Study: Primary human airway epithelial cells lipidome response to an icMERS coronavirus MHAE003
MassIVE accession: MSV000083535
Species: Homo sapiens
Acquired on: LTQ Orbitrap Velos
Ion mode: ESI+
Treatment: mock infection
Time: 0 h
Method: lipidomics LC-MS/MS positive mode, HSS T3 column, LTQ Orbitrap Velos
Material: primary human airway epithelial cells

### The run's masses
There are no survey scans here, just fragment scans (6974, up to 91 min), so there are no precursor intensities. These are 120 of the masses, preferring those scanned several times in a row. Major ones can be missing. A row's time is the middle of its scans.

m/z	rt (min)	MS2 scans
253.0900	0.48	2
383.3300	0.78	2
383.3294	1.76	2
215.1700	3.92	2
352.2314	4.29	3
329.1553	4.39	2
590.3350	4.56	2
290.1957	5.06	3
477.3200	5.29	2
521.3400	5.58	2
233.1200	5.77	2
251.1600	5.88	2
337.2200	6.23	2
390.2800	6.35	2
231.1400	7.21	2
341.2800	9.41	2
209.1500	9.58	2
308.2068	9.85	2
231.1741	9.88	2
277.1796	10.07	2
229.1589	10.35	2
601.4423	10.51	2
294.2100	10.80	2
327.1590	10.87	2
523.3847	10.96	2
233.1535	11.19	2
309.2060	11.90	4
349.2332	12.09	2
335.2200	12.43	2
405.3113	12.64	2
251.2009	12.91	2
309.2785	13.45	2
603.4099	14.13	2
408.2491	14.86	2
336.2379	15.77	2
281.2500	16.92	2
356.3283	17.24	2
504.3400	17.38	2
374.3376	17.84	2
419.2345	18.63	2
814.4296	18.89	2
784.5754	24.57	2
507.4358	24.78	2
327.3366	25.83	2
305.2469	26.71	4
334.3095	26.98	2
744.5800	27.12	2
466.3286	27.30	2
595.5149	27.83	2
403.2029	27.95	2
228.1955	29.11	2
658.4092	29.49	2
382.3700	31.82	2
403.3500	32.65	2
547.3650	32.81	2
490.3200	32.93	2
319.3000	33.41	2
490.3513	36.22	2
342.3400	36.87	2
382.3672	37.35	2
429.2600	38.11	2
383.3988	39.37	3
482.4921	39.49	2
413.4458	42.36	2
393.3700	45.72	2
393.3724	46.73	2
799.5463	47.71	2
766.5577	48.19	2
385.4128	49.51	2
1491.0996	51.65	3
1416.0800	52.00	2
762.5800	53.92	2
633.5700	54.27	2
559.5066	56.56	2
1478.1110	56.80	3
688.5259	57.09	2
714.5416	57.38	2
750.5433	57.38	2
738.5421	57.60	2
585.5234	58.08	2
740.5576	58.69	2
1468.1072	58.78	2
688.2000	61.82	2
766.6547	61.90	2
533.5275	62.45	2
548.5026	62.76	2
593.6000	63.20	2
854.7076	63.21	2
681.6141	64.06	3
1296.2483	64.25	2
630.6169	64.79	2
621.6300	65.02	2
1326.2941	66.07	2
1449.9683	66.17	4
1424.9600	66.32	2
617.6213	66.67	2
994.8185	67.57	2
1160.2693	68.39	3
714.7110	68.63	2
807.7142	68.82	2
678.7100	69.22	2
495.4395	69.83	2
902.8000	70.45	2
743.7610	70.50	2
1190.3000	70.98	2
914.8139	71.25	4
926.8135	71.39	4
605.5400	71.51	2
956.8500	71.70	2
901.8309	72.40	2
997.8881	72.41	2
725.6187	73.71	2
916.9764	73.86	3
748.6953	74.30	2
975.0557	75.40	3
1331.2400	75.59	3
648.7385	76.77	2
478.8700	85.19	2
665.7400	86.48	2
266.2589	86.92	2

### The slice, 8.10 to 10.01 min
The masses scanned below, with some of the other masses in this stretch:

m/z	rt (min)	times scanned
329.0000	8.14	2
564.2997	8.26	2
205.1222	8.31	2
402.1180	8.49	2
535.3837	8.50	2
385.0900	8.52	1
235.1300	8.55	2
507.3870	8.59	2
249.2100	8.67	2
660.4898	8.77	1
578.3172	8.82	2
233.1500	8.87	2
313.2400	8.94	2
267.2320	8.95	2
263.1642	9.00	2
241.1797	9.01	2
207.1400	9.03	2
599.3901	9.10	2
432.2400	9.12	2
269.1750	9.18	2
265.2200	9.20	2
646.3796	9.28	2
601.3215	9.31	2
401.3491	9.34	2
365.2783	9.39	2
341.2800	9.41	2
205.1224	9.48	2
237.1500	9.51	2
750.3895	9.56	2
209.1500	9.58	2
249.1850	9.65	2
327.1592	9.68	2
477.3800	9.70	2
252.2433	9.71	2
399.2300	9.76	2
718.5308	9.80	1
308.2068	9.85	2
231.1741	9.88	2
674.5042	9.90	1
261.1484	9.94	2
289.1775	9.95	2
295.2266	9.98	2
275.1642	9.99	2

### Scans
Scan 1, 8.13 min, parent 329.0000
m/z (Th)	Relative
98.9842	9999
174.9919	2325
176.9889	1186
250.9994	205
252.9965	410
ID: Likely formula C10H14N2O4S2 ([M+K]+, ion C10H14KN2O4S2+). Estimated probability 1.00. Likely class: Benzene and substituted derivatives.
Fragment ions: 176.9889 C6H6KN2S+; 98.9842 C2H4KO2+

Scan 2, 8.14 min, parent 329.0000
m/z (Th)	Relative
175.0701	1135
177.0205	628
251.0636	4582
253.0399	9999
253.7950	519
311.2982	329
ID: Likely formula C10H14N2O4S2 ([M+K]+, ion C10H14KN2O4S2+). Estimated probability 0.93. Likely class: Benzene and substituted derivatives. This scan alone may not settle the call.
Fragment ions: 253.0399 C9H14KN2O2S+ loss of CO2S; 177.0205 C6H9O4S+

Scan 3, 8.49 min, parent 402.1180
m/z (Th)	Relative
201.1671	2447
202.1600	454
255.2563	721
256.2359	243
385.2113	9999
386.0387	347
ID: Composition C20H20NO8+; not identified further. This scan alone may not settle the call. Some main peaks are unassigned, so the spectrum may be mixed.

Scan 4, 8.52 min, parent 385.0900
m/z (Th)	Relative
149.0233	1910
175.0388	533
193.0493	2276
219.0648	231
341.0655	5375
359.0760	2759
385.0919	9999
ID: Tentatively O=C1OCCOC(=O)c2ccc(cc2)C(=O)OCCOC(=O)c2ccc1cc2 (C20H16O8, [M+H]+). Estimated probability 0.61.
Fragment ions: 385.0919 C20H17O8+ (precursor); 359.0760 C18H15O8+ loss of C2H2; 341.0655 C18H13O7+ loss of C2H4O; 219.0648 C12H11O4+; 193.0493 C10H9O4+; 175.0388 C10H7O3+; 149.0233 C8H5O3+
Chance of each structure for C20H16O8 [M+H]+: O=C1OCCOC(=O)c2ccc(cc2)C(=O)OCCOC(=O)c2ccc1cc2: 61%; O=C1OCCOC(=O)c2cccc(c2)C(=O)OCCOC(=O)c2cccc1c2: 5%; other: 34%

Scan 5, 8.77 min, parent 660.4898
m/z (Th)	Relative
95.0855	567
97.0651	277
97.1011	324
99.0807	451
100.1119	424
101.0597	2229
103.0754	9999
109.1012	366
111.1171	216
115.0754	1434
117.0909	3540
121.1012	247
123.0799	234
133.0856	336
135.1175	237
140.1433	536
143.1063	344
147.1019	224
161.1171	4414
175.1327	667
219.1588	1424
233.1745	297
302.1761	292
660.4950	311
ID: Likely formula C32H66O12 ([M+NH4]+, ion C32H70NO12+). Estimated probability 0.87.
Fragment ions: 660.4950 C32H70NO12+ (precursor); 219.1588 C11H23O4+; 175.1327 C9H19O3+; 161.1171 C8H17O3+; 117.0909 C6H13O2+; 115.0754 C6H11O2+; 103.0754 C5H11O2+; 101.0597 C5H9O2+; 99.0807 C6H11O+; 95.0855 C7H11+
Chance of each structure for C32H66O12 [M+NH4]+: CC(O)COC(C)COC(C)COC(C)COC(C)COC(C)COC(C)COC(C)COC(C)COC(C)COCCO (in silico): 8%; CC(CO)OCC(C)OCC(C)OCC(C)OCC(C)OCC(C)OCC(C)OCC(C)OCC(C)OCC(C)OCCO (in silico): 4%; CCOCC(O)COC(C)COC(C)COC(C)COC(C)COC(C)COC(C)COC(C)COC(C)COC(C)CO: 4%; COCCOCCOC(C)COC(C)COC(C)COC(C)COC(C)COC(C)COC(C)COC(C)COCCOC (in silico): 3%; other: 81%

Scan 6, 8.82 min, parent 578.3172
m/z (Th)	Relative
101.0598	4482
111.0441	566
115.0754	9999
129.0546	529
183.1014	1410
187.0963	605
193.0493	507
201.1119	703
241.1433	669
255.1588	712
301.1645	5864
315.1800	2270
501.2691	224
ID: Likely formula C27H44O12 ([M+NH4]+, ion C27H48NO12+). Estimated probability 0.95. Likely class: Carboxylic acids and derivatives.
Fragment ions: 315.1800 C16H27O6+; 301.1645 C15H25O6+; 255.1588 C14H23O4+; 241.1433 C13H21O4+; 201.1119 C10H17O4+; 193.0493 C10H9O4+; 187.0963 C9H15O4+; 183.1014 C10H15O3+; 129.0546 C6H9O3+; 115.0754 C6H11O2+; 111.0441 C6H7O2+; 101.0598 C5H9O2+

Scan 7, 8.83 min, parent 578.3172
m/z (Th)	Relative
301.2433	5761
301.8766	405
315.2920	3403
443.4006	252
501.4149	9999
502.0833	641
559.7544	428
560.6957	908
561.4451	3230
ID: Composition C27H48NO12+; not identified further. This scan alone may not settle the call. Some main peaks are unassigned, so the spectrum may be mixed.

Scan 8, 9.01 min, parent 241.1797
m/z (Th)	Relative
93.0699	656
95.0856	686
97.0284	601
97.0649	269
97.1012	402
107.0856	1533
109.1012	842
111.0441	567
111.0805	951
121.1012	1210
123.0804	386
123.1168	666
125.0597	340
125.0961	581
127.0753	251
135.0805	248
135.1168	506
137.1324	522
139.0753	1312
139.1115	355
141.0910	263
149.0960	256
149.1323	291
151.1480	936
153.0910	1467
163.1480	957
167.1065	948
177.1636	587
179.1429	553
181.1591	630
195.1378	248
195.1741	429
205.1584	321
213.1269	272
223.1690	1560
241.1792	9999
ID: Composition C14H25O3+; not identified further. Estimated probability 1.00.
Fragment ions: 241.1792 C14H25O3+ (precursor); 223.1690 C14H23O2+ loss of H2O; 205.1584 C14H21O+ loss of 2 H2O; 195.1741 C13H23O+ loss of CH2O2; 195.1378 C12H19O2+ loss of C2H6O; 181.1591 C12H21O+ loss of C2H4O2; 179.1429 C12H19O+ loss of C2H6O2; 177.1636 C13H21+ loss of CH2O2 + H2O; 167.1065 C10H15O2+ loss of C4H10O; 163.1480 C12H19+ loss of C2H6O3; 153.0910 C9H13O2+ loss of C5H12O; 151.1480 C11H19+ loss of C3H6O3; 149.1323 C11H17+ loss of C3H8O3; 141.0910 C8H13O2+; 139.1115 C9H15O+; 139.0753 C8H11O2+; 137.1324 C10H17+; 135.1168 C10H15+; 127.0753 C7H11O2+; 125.0961 C8H13O+; 125.0597 C7H9O2+; 123.1168 C9H15+; 123.0804 C8H11O+; 121.1012 C9H13+; 111.0805 C7H11O+; 111.0441 C6H7O2+; 109.1012 C8H13+; 107.0856 C8H11+; 97.1012 C7H13+; 97.0649 C6H9O+; 97.0284 C5H5O2+; 95.0856 C7H11+; 93.0699 C7H9+

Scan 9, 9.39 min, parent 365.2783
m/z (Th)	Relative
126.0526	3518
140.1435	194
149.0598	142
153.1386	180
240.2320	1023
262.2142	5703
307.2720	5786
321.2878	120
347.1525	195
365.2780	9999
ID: [M+Na]+ of C19H38N2O3: Lauramidopropyl betaine, CCCCCCCCCCCC(=O)NCCC[N+](C)(C)CC(=O)[O-], or an isomer much like it. Estimated probability 0.94. Likely class: Carboxylic acids and derivatives.
Fragment ions: 365.2780 C19H38N2NaO3+ (precursor); 307.2720 C17H36N2NaO+ loss of C2H2O2; 262.2142 C15H29NNaO+; 240.2320 C15H30NO+; 126.0526 C4H9NNaO2+

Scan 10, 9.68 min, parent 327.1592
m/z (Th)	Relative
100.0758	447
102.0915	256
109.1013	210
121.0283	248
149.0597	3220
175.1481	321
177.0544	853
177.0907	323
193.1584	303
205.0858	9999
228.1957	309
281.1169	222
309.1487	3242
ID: Likely formula C20H22O4 ([M+H]+, ion C20H23O4+). Estimated probability 0.98. Likely class: Organooxygen compounds.
Fragment ions: 309.1487 C20H21O3+ loss of H2O; 205.0858 C12H13O3+; 177.0544 C10H9O3+; 149.0597 C9H9O2+
Chance of each structure for C20H22O4 [M+H]+: CCOc1ccc(C(=O)CCC(=O)c2ccc(OCC)cc2)cc1 (in silico): 21%; other: 79%

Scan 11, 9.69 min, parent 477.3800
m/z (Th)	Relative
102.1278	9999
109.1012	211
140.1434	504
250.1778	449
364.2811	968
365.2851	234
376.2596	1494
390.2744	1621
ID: Small ions: 140.1434 C9H18N+, 102.1278 C6H16N+.

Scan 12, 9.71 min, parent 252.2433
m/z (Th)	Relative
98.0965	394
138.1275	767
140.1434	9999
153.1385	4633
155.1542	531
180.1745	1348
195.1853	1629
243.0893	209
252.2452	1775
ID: Likely formula C15H29N3 ([M+H]+, ion C15H30N3+). Estimated probability 0.98.
Fragment ions: 252.2452 C15H30N3+ (precursor); 195.1853 C12H23N2+ loss of C3H7N; 180.1745 C12H22N+ loss of C3H8N2; 155.1542 C9H19N2+ loss of C6H11N; 153.1385 C9H17N2+ loss of C6H13N; 140.1434 C9H18N+; 138.1275 C9H16N+

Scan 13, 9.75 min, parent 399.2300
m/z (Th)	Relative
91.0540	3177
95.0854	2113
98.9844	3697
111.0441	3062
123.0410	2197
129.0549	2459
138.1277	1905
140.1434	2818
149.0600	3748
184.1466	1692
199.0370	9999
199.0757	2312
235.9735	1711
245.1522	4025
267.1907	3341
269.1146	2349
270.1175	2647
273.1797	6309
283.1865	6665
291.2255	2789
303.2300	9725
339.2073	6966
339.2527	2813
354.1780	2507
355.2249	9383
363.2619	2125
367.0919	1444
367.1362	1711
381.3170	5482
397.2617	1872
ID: Small ions: 140.1434 C9H18N+, 138.1277 C9H16N+, 129.0549 C6H9O3+, 95.0854 C7H11+, 91.0540 C7H7+.

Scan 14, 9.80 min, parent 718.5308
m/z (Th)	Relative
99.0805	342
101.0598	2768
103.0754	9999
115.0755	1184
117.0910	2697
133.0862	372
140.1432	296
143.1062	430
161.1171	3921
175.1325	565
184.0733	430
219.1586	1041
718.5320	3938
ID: Likely formula C35H72O13 ([M+NH4]+, ion C35H76NO13+). Estimated probability 0.87.
Fragment ions: 718.5320 C35H76NO13+ (precursor); 219.1586 C11H23O4+; 175.1325 C9H19O3+; 161.1171 C8H17O3+; 143.1062 C8H15O2+; 117.0910 C6H13O2+; 115.0755 C6H11O2+; 103.0754 C5H11O2+; 101.0598 C5H9O2+
Chance of each structure for C35H72O13 [M+NH4]+: CC(O)COC(C)COC(C)COC(C)COC(C)COC(C)COC(C)COC(C)COC(C)COC(C)COC(C)COCCO (in silico): 13%; CC(CO)OCC(C)OCC(C)OCC(C)OCC(C)OCC(C)OCC(C)OCC(C)OCC(C)OCC(C)OCC(C)OCCO (in silico): 5%; other: 82%

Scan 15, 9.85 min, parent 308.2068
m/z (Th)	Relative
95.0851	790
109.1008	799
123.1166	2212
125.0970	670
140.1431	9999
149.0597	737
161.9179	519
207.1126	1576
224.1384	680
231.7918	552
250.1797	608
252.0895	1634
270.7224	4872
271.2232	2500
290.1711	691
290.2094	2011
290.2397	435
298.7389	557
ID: Small ions: 140.1431 C9H18N+, 125.0970 C8H13O+, 95.0851 C7H11+.

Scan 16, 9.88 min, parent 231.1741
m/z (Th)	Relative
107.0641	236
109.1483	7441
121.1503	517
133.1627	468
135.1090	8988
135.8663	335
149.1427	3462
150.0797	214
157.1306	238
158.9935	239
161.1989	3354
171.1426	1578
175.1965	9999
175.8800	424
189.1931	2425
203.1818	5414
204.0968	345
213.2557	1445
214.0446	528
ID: Composition C16H23O+; not identified further. This scan alone may not settle the call. Some main peaks are unassigned, so the spectrum may be mixed.

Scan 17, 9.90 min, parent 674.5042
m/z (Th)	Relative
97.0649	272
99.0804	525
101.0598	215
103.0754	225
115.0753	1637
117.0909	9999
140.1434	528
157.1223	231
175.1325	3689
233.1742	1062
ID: [M+NH4]+ of C33H68O12, probably PPG (11), CC(O)COC(C)COC(C)COC(C)COC(C)COC(C)COC(C)COC(C)COC(C)COC(C)COC(C)CO. Estimated probability 0.71. Likely class: Organooxygen compounds.
Fragment ions: 233.1742 C12H25O4+; 175.1325 C9H19O3+; 117.0909 C6H13O2+; 115.0753 C6H11O2+; 99.0804 C6H11O+
Chance of each structure for C33H68O12 [M+NH4]+: PPG (11), CC(O)COC(C)COC(C)COC(C)COC(C)COC(C)COC(C)COC(C)COC(C)COC(C)COC(C)CO: 71%; other: 29%

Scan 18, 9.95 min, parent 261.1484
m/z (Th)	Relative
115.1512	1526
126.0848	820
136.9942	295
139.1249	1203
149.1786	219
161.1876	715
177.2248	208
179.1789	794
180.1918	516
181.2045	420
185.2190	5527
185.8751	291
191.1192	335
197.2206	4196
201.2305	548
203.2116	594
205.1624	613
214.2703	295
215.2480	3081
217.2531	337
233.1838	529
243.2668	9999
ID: Composition C16H21O3+; not identified further. This scan alone may not settle the call. Some main peaks are unassigned, so the spectrum may be mixed.

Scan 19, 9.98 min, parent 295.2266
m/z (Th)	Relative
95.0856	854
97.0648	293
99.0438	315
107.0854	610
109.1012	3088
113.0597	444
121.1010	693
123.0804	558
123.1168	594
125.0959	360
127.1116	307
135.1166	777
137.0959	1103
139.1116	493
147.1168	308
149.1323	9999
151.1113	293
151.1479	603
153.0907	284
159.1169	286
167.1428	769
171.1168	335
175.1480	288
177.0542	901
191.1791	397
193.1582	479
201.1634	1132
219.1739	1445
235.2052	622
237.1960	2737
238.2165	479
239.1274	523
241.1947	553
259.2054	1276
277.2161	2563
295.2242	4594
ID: Composition C18H31O3+; not identified further. Estimated probability 1.00.
Fragment ions: 295.2242 C18H31O3+ (precursor); 277.2161 C18H29O2+ loss of H2O; 259.2054 C18H27O+ loss of 2 H2O; 241.1947 C18H25+ loss of 3 H2O; 235.2052 C16H27O+ loss of C2H4O2; 219.1739 C15H23O+ loss of C3H8O2; 201.1634 C15H21+; 193.1582 C13H21O+; 167.1428 C11H19O+; 151.1479 C11H19+; 149.1323 C11H17+; 139.1116 C9H15O+; 137.0959 C9H13O+; 135.1166 C10H15+; 123.1168 C9H15+; 123.0804 C8H11O+; 121.1010 C9H13+; 113.0597 C6H9O2+; 109.1012 C8H13+; 107.0854 C8H11+; 95.0856 C7H11+

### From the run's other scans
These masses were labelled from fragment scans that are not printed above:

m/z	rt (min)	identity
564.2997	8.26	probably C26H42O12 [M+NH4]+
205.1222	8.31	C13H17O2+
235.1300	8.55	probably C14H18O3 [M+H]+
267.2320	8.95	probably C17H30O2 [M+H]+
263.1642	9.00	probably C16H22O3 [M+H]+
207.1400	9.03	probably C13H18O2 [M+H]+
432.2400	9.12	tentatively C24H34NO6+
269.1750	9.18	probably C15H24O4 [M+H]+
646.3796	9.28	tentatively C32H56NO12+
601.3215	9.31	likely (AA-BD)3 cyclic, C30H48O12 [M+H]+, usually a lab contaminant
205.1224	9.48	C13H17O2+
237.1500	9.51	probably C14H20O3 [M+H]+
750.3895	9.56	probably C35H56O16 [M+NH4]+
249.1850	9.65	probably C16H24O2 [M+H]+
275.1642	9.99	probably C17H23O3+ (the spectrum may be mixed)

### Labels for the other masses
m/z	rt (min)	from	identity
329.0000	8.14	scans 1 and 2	probably C10H14N2O4S2 [M+K]+
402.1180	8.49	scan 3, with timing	probably [M+NH4]+ of the molecule that gives 385.0900 (C20H16O8), usually a lab contaminant
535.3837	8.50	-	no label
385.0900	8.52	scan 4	tentatively O=C1OCCOC(=O)c2ccc(cc2)C(=O)OCCOC(=O)c2ccc1cc2, C20H16O8 [M+H]+, usually a lab contaminant
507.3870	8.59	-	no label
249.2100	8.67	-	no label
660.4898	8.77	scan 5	probably C32H66O12 [M+NH4]+
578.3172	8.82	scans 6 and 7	probably C27H44O12 [M+NH4]+
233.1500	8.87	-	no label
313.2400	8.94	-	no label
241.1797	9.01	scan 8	C14H25O3+
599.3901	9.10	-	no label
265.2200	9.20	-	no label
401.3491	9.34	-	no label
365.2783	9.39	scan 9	Lauramidopropyl betaine or an isomer, C19H38N2O3 [M+Na]+, usually a lab contaminant
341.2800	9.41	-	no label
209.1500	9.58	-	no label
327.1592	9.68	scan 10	probably C20H22O4 [M+H]+
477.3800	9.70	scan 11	no label
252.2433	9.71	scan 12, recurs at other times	probably C15H29N3 [M+H]+ (perhaps background, or a peak's tail)
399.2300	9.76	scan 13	no label
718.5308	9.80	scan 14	probably C35H72O13 [M+NH4]+
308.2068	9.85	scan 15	no label
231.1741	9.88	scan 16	probably C16H23O+ (the spectrum may be mixed)
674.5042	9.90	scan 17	likely PPG (11), C33H68O12 [M+NH4]+, usually a lab contaminant
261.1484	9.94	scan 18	probably C16H21O3+ (the spectrum may be mixed)
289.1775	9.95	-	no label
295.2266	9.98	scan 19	C18H31O3+

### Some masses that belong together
- At 8.52 min, 2 masses probably come from one molecule, tentatively O=C1OCCOC(=O)c2ccc(cc2)C(=O)OCCOC(=O)c2ccc1cc2 (C20H16O8), usually a lab contaminant: 385.0900 [M+H]+ and 402.1180 [M+NH4]+.